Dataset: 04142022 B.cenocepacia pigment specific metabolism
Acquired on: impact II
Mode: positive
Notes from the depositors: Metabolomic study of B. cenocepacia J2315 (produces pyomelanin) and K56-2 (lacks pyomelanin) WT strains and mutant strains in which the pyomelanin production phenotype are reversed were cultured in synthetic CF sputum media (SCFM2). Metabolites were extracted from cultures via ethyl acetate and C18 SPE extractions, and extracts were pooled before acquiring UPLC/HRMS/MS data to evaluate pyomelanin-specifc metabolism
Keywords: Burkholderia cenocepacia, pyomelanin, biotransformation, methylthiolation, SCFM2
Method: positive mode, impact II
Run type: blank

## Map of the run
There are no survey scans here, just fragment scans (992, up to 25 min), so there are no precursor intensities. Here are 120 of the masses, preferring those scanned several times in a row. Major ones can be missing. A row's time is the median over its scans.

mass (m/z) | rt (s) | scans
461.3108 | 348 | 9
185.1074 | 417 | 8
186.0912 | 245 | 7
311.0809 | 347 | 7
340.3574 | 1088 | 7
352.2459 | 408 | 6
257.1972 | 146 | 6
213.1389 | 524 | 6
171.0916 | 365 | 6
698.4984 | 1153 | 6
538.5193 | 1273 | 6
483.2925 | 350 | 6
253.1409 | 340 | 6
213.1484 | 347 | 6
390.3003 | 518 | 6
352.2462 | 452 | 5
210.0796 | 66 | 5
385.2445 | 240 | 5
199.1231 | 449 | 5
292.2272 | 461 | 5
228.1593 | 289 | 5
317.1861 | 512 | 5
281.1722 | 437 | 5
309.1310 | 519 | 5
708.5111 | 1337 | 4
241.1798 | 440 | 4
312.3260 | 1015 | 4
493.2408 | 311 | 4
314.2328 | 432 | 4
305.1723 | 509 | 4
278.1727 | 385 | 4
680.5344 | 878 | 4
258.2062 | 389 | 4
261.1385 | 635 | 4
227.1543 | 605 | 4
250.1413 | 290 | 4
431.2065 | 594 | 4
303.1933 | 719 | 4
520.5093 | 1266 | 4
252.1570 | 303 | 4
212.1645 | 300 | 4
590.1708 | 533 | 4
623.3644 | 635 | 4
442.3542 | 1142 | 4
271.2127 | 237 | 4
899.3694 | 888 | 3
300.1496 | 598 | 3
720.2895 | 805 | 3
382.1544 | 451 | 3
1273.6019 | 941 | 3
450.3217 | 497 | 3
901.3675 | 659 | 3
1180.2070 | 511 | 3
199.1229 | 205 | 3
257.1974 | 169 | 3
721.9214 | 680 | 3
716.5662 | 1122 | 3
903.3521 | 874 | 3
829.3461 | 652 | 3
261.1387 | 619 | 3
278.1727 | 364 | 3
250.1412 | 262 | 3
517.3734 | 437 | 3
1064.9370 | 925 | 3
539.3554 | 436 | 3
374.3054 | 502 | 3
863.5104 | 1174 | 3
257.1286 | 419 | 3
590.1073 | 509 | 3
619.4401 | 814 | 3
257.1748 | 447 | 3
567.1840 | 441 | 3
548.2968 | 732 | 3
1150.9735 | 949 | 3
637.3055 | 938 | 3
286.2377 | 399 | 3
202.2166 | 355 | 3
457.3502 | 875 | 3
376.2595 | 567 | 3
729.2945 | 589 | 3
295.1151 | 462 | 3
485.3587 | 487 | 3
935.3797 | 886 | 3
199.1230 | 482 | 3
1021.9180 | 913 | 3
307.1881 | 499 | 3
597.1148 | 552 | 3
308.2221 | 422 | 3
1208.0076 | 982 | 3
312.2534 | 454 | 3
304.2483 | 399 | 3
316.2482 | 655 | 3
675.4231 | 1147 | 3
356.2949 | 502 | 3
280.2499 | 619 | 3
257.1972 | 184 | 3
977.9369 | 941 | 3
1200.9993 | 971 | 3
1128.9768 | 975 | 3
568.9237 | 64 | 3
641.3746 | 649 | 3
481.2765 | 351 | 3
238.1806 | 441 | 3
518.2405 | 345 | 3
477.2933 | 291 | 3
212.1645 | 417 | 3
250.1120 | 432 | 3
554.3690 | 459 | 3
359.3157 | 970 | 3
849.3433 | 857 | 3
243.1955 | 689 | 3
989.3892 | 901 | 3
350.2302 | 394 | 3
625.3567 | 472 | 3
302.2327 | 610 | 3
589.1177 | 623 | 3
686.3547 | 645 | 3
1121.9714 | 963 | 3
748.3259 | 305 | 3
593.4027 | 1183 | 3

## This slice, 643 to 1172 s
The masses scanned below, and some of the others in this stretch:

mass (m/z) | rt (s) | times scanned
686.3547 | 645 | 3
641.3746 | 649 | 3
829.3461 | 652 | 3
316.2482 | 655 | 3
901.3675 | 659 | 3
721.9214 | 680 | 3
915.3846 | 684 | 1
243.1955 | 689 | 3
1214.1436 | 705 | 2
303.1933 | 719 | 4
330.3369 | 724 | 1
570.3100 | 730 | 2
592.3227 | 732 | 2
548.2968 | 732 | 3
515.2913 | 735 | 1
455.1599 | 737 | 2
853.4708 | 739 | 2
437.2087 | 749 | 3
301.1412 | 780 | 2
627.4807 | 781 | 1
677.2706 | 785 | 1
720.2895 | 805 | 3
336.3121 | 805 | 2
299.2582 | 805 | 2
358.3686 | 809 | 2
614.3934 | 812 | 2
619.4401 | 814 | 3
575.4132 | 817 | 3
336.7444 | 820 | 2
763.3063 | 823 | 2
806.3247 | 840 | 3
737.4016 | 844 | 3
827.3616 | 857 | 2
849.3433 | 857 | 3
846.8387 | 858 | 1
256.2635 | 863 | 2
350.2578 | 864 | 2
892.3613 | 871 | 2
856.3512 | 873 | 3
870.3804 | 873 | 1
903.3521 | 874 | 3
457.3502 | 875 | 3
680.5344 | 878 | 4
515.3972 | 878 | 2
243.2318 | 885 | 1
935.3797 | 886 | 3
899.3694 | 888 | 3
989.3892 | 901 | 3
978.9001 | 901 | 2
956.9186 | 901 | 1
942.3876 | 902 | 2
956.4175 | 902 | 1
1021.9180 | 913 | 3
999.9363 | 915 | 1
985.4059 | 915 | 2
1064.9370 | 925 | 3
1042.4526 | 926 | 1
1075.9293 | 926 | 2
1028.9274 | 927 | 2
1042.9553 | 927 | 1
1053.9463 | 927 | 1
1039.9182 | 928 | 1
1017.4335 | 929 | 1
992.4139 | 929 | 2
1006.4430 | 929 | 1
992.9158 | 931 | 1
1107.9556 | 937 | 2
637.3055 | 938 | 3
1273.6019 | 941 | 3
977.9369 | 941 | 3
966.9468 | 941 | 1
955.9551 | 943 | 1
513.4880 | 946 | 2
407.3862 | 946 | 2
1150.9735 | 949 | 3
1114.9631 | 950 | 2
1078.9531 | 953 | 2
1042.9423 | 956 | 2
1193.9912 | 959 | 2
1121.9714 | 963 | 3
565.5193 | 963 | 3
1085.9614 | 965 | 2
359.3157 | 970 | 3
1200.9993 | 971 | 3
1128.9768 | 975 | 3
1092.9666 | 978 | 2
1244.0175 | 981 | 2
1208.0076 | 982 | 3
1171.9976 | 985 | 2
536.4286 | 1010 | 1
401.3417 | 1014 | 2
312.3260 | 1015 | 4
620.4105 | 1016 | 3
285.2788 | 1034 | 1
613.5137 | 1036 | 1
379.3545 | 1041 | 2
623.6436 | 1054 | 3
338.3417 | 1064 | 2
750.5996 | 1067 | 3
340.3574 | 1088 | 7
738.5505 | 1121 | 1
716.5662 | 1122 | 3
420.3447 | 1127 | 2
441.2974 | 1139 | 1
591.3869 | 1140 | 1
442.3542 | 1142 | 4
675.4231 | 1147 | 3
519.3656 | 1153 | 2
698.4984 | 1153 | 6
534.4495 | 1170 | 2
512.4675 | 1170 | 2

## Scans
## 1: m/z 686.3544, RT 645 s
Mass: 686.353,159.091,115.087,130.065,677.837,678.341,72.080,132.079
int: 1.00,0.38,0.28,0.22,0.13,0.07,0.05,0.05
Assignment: By mass alone: 159.091 C10H11N2+, 130.065 C9H8N+, 115.087 C5H11N2O+. Often a marker: 159.091 (tryptophan immonium), 130.065 (indole methylene); isomers are possible.

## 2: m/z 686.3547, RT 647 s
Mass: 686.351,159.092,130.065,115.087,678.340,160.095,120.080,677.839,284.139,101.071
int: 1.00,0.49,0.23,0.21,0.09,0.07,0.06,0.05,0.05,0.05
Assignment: By mass alone: 159.092 C10H11N2+, 130.065 C9H8N+, 120.080 C8H10N+, 115.087 C5H11N2O+, 101.071 C4H9N2O+. Often a marker: 159.092 (tryptophan immonium), 130.065 (indole methylene); isomers are possible.

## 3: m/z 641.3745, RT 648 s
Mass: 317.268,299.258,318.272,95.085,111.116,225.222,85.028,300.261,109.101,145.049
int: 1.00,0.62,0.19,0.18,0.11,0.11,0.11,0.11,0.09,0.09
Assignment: Best ion formula, uncertain: C30H57O14+.
Peak assignments:
85.028 C4H5O2+
95.085 C7H11+
109.101 C8H13+
111.116 C8H15+
145.049 C6H9O4+
299.258 C18H35O3+
317.268 C18H37O4+

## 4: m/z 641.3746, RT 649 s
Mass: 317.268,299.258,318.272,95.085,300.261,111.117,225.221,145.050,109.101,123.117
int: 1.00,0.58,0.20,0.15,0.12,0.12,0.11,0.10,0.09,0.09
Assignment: Best ion formula, uncertain: C30H57O14+.
Peak assignments:
95.085 C7H11+
109.101 C8H13+
111.117 C8H15+
123.117 C9H15+
145.050 C6H9O4+
225.221 C15H29O+
317.268 C18H37O4+

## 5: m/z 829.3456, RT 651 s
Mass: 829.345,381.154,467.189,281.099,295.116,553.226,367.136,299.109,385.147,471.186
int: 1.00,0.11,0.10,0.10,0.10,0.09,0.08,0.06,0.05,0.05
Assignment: Best ion formula, uncertain: C37H58NaO19+. Confidence 0.59.
Peak assignments:
281.099 C12H18NaO6+
295.116 C15H19O6+
299.109 C12H20NaO7+
367.136 C16H24NaO8+
381.154 C19H25O8+
385.147 C16H26NaO9+
467.189 C23H31O10+
471.186 C22H31O11+
829.345 precursor

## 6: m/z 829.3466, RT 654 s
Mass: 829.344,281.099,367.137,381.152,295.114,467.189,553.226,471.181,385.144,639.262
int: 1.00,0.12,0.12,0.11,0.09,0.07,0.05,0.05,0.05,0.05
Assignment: Best ion formula, uncertain: C37H58NaO19+. Confidence 0.59.
Peak assignments:
281.099 C12H18NaO6+
295.114 C13H20NaO6+
367.137 C18H23O8+
381.152 C19H25O8+
553.226 C27H37O12+
829.344 precursor

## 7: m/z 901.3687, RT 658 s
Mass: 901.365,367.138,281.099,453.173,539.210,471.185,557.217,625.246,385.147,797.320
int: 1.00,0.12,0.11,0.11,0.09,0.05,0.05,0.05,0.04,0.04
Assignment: Likely CC(O)CC(=O)OC(C)CC(=O)OC(C)CC(=O)OC(C)CC(=O)OC(C)CC(=O)OC(C)CC(=O)OC(C)CC(=O)OC(C)CC(=O)OC(C)CC(=O)OC(C)CC(=O)O (C40H62O21, [M+Na]+). Confidence 0.76. Class: Carboxylic acids and derivatives.
Peak assignments:
281.099 C12H18NaO6+
367.138 C18H23O8+
385.147 C16H26NaO9+
453.173 C20H30NaO10+
471.185 C22H31O11+
901.365 precursor
Structure candidates for C40H62O21 [M+Na]+, most likely first:
0.76 CC(O)CC(=O)OC(C)CC(=O)OC(C)CC(=O)OC(C)CC(=O)OC(C)CC(=O)OC(C)CC(=O)OC(C)CC(=O)OC(C)CC(=O)OC(C)CC(=O)OC(C)CC(=O)O
0.24 none of these

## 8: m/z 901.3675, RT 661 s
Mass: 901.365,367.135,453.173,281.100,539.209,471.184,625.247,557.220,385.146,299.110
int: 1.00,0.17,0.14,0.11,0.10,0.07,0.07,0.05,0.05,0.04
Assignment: Likely CC(O)CC(=O)OC(C)CC(=O)OC(C)CC(=O)OC(C)CC(=O)OC(C)CC(=O)OC(C)CC(=O)OC(C)CC(=O)OC(C)CC(=O)OC(C)CC(=O)OC(C)CC(=O)O (C40H62O21, [M+Na]+). Confidence 0.76. Class: Carboxylic acids and derivatives.
Peak assignments:
281.100 C12H18NaO6+
299.110 C12H20NaO7+
367.135 C16H24NaO8+
385.146 C16H26NaO9+
539.209 C24H36NaO12+
901.365 precursor
Structure candidates for C40H62O21 [M+Na]+, most likely first:
0.76 CC(O)CC(=O)OC(C)CC(=O)OC(C)CC(=O)OC(C)CC(=O)OC(C)CC(=O)OC(C)CC(=O)OC(C)CC(=O)OC(C)CC(=O)OC(C)CC(=O)OC(C)CC(=O)O
0.24 none of these

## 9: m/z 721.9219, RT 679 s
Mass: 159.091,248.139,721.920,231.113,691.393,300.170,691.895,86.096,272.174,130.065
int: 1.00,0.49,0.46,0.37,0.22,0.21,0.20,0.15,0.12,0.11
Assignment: By mass alone: 159.091 C10H11N2+, 130.065 C9H8N+, 86.096 C5H12N+. Often a marker: 159.091 (tryptophan immonium); isomers are possible.

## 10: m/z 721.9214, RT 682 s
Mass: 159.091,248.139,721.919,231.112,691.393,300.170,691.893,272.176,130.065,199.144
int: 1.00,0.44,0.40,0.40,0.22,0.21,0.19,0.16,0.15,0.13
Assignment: By mass alone: 159.091 C10H11N2+, 130.065 C9H8N+. Often a marker: 159.091 (tryptophan immonium); isomers are possible.

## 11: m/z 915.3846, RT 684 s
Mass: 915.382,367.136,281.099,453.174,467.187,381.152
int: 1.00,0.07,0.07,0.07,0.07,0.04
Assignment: Likely formula C41H64O21 ([M+Na]+, ion C41H64NaO21+). Confidence 0.84.
Peak assignments:
281.099 C12H18NaO6+
367.136 C16H24NaO8+
381.152 C19H25O8+
453.174 C22H29O10+
467.187 C21H32NaO10+
915.382 precursor

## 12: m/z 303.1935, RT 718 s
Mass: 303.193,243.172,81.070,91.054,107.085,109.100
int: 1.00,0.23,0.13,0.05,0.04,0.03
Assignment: Mass differences fit C2H4O2 to 243.172. By mass alone: 107.085 C8H11+, 91.054 C7H7+, 81.070 C6H9+. Often a marker: 91.054 (benzyl or tropylium); isomers are possible.

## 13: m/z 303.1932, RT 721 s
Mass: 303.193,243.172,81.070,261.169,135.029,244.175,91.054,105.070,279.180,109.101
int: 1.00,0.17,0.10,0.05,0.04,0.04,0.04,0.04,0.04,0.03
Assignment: Best ion formula, uncertain: C17H28NaO3+. Confidence 0.66.
Peak assignments:
81.070 C6H9+
91.054 C7H7+
105.070 C8H9+
109.101 C8H13+
243.172 C15H24NaO+
303.193 precursor

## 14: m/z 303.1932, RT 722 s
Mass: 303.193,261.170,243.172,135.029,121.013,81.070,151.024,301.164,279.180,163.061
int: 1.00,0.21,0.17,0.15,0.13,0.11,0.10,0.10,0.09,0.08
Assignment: Mass differences fit C2H4O2 to 243.172. By mass alone: 81.070 C6H9+.

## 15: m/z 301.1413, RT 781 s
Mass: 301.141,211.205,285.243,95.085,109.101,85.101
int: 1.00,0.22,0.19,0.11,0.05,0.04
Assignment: Best ion formula, uncertain: C16H22NaO4+.

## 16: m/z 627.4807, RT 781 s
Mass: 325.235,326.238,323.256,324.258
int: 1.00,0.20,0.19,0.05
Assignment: Best ion formula, uncertain: C34H68NaO8+. Confidence 0.76.
Peak assignments:
323.256 C18H36NaO3+
325.235 C17H34NaO4+

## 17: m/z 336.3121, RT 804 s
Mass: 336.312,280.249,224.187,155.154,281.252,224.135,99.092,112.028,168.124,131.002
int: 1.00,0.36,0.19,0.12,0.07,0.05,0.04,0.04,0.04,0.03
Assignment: Tentatively 2-N,2-N,4-N,4-N-tetrabutyl-1,3,5-triazine-2,4-diamine, CCCCN(CCCC)c1ncnc(N(CCCC)CCCC)n1 (C19H37N5, [M+H]+). Confidence 0.59.
Peak assignments:
99.092 C5H11N2+
155.154 C9H19N2+
168.124 C7H14N5+
224.187 C11H22N5+
280.249 C15H30N5+
336.312 precursor
Structure candidates for C19H37N5 [M+H]+, most likely first:
0.59 2-N,2-N,4-N,4-N-tetrabutyl-1,3,5-triazine-2,4-diamine, CCCCN(CCCC)c1ncnc(N(CCCC)CCCC)n1
0.03 CC(C)CN(CC(C)C)c1ncnc(N(CC(C)C)CC(C)C)n1 (in silico)
0.38 none of these

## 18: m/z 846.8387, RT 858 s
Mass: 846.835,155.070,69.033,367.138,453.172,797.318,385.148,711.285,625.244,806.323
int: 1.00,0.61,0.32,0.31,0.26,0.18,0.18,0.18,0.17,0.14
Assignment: By mass alone: 155.070 C8H11O3+, 69.033 C4H5O+.

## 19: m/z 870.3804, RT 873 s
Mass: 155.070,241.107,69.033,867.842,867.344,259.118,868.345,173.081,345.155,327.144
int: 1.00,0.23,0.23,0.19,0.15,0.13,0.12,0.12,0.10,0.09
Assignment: By mass alone: 173.081 C9H9N4+, 155.070 C8H11O3+, 69.033 C4H5O+.

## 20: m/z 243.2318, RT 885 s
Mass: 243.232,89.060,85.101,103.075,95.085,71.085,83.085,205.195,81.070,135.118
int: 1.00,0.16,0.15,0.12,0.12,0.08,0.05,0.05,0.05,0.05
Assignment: A weak lead: FA 15:0, C15H30O2, [M+H]+. Confidence 0.63.
Peak assignments:
71.085 C5H11+
81.070 C6H9+
83.085 C6H11+
85.101 C6H13+
95.085 C7H11+
103.075 C5H11O2+
243.232 precursor

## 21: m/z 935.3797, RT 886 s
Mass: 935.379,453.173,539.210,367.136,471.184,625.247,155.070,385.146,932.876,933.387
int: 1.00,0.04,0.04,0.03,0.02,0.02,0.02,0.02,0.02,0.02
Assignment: By mass alone: 155.070 C8H11O3+.

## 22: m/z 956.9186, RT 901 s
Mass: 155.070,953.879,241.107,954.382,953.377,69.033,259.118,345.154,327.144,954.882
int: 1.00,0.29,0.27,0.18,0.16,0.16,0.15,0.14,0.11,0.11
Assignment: By mass alone: 155.070 C8H11O3+, 69.033 C4H5O+.

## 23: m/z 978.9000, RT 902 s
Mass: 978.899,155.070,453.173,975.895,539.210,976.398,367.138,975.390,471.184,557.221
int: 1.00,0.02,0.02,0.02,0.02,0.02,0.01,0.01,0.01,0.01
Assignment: By mass alone: 155.070 C8H11O3+.

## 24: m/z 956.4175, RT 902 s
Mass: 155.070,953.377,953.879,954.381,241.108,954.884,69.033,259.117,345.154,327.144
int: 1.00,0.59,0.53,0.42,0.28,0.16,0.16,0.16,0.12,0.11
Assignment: By mass alone: 155.070 C8H11O3+, 69.033 C4H5O+.

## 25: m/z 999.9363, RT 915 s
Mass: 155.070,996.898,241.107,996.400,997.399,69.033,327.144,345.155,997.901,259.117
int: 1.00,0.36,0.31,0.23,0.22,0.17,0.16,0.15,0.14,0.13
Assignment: By mass alone: 155.070 C8H11O3+, 69.033 C4H5O+.

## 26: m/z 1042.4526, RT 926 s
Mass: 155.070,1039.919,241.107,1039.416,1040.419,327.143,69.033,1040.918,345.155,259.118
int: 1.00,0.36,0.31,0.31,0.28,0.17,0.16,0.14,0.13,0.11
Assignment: By mass alone: 155.070 C8H11O3+, 69.033 C4H5O+.

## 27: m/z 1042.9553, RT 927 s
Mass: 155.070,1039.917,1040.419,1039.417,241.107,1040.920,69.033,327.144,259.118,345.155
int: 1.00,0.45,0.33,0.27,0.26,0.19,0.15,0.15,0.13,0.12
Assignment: By mass alone: 155.070 C8H11O3+, 69.033 C4H5O+.

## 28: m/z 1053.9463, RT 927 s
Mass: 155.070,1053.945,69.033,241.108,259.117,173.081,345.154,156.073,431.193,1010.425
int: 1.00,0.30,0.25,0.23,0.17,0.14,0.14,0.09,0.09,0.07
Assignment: By mass alone: 155.070 C8H11O3+, 69.033 C4H5O+.

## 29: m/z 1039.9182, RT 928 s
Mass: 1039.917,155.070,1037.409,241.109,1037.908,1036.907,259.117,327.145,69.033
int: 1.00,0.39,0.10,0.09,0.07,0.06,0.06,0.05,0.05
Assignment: By mass alone: 155.070 C8H11O3+, 69.033 C4H5O+.

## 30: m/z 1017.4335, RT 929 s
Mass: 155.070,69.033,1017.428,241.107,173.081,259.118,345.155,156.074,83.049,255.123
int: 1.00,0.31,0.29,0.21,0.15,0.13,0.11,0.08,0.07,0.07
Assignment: By mass alone: 173.081 C8H13O4+, 155.070 C8H11O3+, 83.049 C5H7O+, 69.033 C4H5O+.

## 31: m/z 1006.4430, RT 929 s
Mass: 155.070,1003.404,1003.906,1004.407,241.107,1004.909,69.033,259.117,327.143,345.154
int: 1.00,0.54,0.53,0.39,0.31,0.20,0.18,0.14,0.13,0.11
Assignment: By mass alone: 155.070 C8H11O3+, 69.033 C4H5O+.

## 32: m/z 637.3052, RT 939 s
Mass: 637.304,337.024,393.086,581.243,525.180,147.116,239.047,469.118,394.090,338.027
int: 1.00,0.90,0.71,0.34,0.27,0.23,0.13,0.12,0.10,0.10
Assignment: Best ion formula, uncertain: C33H51O8P2+. Confidence 0.58.
Peak assignments:
147.116 C11H15+
239.047 C11H12O4P+
337.024 C11H15O8P2+
393.086 C15H23O8P2+
469.118 C21H27O8P2+
525.180 C25H35O8P2+
581.243 C29H43O8P2+
637.304 precursor
Structure candidates for C33H50O8P2 [M+H]+, most likely first:
0.47 CC(C)(C)c1ccc(OP2(=O)OCC3(CO2)COP(=O)(Oc2ccc(C(C)(C)C)cc2C(C)(C)C)OC3)c(C(C)(C)C)c1
0.53 none of these

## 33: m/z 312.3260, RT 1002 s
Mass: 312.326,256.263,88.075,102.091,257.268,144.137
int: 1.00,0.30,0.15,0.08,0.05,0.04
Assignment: Tentatively N-butylhexadecanamide, CCCCCCCCCCCCCCCC(=O)NCCCC or a related isomer (C20H41NO, [M+H]+). Confidence 0.69. Class: Fatty Acyls.
Peak assignments:
88.075 C4H10NO+
102.091 C5H12NO+
144.137 C8H18NO+
256.263 C16H34NO+
312.326 precursor

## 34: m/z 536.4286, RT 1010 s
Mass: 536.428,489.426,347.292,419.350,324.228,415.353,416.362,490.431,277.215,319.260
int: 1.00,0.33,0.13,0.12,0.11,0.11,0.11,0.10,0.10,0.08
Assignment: Best ion formula, uncertain: C30H59NNaO5+. This ion alone may not settle the call. Confidence 0.80.
Peak assignments:
277.215 C18H29O2+
319.260 C19H36NaO2+
347.292 C21H40NaO2+
415.353 C26H48NaO2+
419.350 C25H48NaO3+
536.428 precursor

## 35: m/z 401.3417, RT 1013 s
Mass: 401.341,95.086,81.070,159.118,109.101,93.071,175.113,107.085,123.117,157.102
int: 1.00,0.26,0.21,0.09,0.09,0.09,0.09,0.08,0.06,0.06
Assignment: Tentatively 7-Oxocholesterol, CC(C)CCCC(C)C1CCC2C3C(=O)C=C4CC(O)CCC4(C)C3CCC12C (C27H44O2, [M+H]+). Confidence 0.59. Class: Steroids and steroid derivatives.
Peak assignments:
81.070 C6H9+
95.086 C7H11+
107.085 C8H11+
109.101 C8H13+
123.117 C9H15+
157.102 C12H13+
401.341 precursor
Structure candidates for C27H44O2 [M+H]+, most likely first:
0.59 7-Oxocholesterol, CC(C)CCCC(C)C1CCC2C3C(=O)C=C4CC(O)CCC4(C)C3CCC12C
0.41 none of these

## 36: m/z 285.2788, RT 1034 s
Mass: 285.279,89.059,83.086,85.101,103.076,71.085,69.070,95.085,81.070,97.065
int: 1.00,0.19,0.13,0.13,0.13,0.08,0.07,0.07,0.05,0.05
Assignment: Tentatively stearic acid, CCCCCCCCCCCCCCCCCC(=O)O or a related isomer (C18H36O2, [M+H]+). Confidence 0.55. Class: Fatty Acyls.
Peak assignments:
69.070 C5H9+
71.085 C5H11+
81.070 C6H9+
83.086 C6H11+
85.101 C6H13+
95.085 C7H11+
97.065 C6H9O+
103.076 C5H11O2+
285.279 precursor

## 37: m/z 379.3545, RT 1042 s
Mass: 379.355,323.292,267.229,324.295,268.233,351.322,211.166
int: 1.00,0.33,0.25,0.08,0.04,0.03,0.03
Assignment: Likely formula C21H42N6 ([M+H]+, ion C21H43N6+).

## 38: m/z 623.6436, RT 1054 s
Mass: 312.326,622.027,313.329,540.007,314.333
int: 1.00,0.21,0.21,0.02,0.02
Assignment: Best ion formula, uncertain: C40H83N2O2+. Confidence 0.79.
Peak assignments:
312.326 C20H42NO+

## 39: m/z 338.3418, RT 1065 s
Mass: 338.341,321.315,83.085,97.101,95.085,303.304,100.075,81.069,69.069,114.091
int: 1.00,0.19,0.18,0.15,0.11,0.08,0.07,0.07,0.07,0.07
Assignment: Likely formula C22H43NO ([M+H]+, ion C22H44NO+). Confidence 0.96. Class: Fatty Acyls.
Peak assignments:
69.069 C5H9+
81.069 C6H9+
83.085 C6H11+
95.085 C7H11+
97.101 C7H13+
100.075 C5H10NO+
114.091 C6H12NO+
303.304 C22H39+
321.315 C22H41O+
338.341 precursor

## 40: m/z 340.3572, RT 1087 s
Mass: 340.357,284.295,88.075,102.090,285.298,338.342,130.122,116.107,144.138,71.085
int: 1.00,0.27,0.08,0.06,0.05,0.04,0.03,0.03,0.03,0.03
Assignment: Likely formula C22H45NO ([M+H]+, ion C22H46NO+). Confidence 0.96. Class: Fatty Acyls.
Peak assignments:
71.085 C5H11+
88.075 C4H10NO+
102.090 C5H12NO+
116.107 C6H14NO+
130.122 C7H16NO+
144.138 C8H18NO+
284.295 C18H38NO+
340.357 precursor
Structure candidates for C22H45NO [M+H]+, most likely first:
0.23 N-butyloctadecanamide, CCCCCCCCCCCCCCCCCC(=O)NCCCC
0.77 none of these

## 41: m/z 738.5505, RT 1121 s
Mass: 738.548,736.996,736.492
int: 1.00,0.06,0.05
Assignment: Ion formula C40H77NNaO9+; adduct and structure open. This ion alone may not settle the call.

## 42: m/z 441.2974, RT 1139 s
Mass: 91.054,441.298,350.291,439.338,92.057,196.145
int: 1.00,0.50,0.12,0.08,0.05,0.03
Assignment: By mass alone: 91.054 C7H7+. Often a marker: 91.054 (benzyl or tropylium); isomers are possible.

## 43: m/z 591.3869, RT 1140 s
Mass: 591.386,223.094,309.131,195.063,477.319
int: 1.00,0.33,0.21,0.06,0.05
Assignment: Likely formula C32H56O8 ([M+Na]+, ion C32H56NaO8+). Confidence 0.73.
Peak assignments:
195.063 C8H12NaO4+
223.094 C10H16NaO4+
591.386 precursor

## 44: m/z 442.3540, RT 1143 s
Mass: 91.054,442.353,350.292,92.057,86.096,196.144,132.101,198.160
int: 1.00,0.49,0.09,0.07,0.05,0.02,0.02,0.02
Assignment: By mass alone: 91.054 C7H7+. Often a marker: 91.054 (benzyl or tropylium); isomers are possible. Candidate ion formulas, none certain: C25H48NO5+ 0.14.

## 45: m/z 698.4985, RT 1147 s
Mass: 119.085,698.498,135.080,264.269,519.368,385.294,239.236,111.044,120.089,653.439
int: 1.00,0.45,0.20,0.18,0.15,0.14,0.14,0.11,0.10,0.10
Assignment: Mass differences fit C2H7N to 653.439. Candidate ion formulas, none certain: C42H68NO7+ 0.65. Top candidate: [M+H]+ of C42H67NO7. Under C42H68NO7+: fragment formulas: 653.439 C40H61O7+, 519.368 C31H51O6+, 385.294 C22H41O5+, 264.269 C18H34N+, 239.236 C16H31O+, 135.080 C9H11O+, 119.085 C9H11+, 111.044 C6H7O2+.

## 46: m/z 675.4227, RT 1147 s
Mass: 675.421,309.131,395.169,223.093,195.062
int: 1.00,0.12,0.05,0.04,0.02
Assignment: Best ion formula, uncertain: C40H60NaO7+. This ion alone may not settle the call. Confidence 0.76.
Peak assignments:
195.062 C8H12NaO4+
223.093 C10H16NaO4+
309.131 C14H22NaO6+
675.421 precursor

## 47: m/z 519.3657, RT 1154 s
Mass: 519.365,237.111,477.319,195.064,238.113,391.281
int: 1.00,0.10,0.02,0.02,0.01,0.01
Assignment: Best ion formula, uncertain: C29H52NaO6+. Confidence 0.63. Class: Fatty Acyls.
Peak assignments:
195.064 C10H11O4+
237.111 C13H17O4+
391.281 C22H40NaO4+
477.319 C26H46NaO6+
519.365 precursor

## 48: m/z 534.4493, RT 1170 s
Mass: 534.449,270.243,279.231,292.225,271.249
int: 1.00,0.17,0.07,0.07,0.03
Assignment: Best ion formula, uncertain: C31H61NNaO4+. This ion alone may not settle the call.

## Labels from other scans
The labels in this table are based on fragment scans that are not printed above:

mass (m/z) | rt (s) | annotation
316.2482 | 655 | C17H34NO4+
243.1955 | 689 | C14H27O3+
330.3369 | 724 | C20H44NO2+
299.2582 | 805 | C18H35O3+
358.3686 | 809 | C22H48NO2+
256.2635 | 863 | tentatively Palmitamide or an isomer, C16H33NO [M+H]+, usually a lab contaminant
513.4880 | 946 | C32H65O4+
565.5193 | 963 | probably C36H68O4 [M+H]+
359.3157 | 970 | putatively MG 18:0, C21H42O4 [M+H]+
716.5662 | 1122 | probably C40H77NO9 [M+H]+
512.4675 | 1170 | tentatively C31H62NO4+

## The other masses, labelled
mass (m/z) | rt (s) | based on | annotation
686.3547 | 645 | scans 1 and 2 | no label
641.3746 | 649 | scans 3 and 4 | tentatively C30H57O14+
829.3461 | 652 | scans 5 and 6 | tentatively C37H58NaO19+
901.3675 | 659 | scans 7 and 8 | likely CC(O)CC(=O)OC(C)CC(=O)OC(C)CC(=O)OC(C)CC(=O)OC(C)CC(=O)OC(C)CC(=O)OC(C)CC(=O)OC(C)CC(=O)OC(C)CC(=O)OC(C)CC(=O)O, C40H62O21 [M+Na]+
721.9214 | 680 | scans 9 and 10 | no label
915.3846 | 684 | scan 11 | probably C41H64O21 [M+Na]+
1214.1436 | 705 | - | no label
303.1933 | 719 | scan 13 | tentatively C17H28NaO3+
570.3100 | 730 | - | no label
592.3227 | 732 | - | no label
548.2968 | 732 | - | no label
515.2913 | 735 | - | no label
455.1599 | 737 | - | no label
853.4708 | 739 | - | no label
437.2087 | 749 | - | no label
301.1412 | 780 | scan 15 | tentatively C16H22NaO4+
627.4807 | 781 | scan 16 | tentatively C34H68NaO8+
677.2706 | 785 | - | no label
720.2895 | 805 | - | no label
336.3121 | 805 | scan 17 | tentatively 2-N,2-N,4-N,4-N-tetrabutyl-1,3,5-triazine-2,4-diamine, C19H37N5 [M+H]+, usually a lab contaminant
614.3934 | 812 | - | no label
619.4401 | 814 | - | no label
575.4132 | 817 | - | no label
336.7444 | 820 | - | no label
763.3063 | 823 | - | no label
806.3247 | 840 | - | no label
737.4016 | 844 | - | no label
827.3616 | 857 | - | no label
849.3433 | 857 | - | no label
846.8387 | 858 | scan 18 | no label
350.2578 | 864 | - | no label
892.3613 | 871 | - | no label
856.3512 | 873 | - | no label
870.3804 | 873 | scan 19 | no label
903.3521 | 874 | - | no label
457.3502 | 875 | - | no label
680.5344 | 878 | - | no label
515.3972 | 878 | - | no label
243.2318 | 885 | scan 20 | tentatively FA 15:0, C15H30O2 [M+H]+
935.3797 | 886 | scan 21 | no label
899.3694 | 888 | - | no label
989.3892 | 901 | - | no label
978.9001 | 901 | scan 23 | no label
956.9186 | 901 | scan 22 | no label
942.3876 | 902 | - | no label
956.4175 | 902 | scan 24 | no label
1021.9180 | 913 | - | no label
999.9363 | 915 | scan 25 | no label
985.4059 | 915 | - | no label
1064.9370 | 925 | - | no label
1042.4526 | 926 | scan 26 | no label
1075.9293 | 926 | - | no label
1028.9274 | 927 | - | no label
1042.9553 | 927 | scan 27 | no label
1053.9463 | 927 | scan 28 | no label
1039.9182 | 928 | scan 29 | no label
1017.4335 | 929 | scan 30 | no label
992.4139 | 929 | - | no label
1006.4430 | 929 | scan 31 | no label
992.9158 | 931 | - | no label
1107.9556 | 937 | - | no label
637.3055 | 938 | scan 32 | tentatively C33H51O8P2+
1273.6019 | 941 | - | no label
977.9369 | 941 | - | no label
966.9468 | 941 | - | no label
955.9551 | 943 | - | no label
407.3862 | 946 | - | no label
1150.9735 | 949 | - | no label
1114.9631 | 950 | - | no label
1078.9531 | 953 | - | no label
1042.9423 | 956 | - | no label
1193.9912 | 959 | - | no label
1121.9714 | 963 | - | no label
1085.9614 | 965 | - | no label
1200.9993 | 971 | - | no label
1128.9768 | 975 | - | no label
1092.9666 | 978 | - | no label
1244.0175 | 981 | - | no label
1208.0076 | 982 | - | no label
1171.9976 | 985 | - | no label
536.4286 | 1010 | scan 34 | tentatively C30H59NNaO5+
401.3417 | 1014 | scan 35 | tentatively 7-Oxocholesterol, C27H44O2 [M+H]+
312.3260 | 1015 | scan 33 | tentatively N-butylhexadecanamide or an isomer, C20H41NO [M+H]+
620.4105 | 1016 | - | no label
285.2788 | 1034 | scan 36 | tentatively stearic acid or an isomer, C18H36O2 [M+H]+
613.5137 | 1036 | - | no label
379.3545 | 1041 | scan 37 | probably C21H42N6 [M+H]+
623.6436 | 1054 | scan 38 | tentatively C40H83N2O2+
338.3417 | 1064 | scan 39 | probably C22H43NO [M+H]+
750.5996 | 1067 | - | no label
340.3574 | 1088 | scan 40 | probably C22H45NO [M+H]+
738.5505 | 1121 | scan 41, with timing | probably [M+Na]+ of the molecule that gives 716.5662 (C40H77NO9)
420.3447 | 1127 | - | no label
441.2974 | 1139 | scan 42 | no label
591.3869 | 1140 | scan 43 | probably C32H56O8 [M+Na]+
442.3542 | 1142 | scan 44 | no label
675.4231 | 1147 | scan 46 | tentatively C40H60NaO7+
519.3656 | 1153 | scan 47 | tentatively C29H52NaO6+
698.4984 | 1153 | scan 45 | no label
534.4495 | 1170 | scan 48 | tentatively C31H61NNaO4+

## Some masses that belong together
- At 1122 s, 2 masses probably come from one molecule, C40H77NO9: 716.5662 [M+H]+ and 738.5505 [M+Na]+.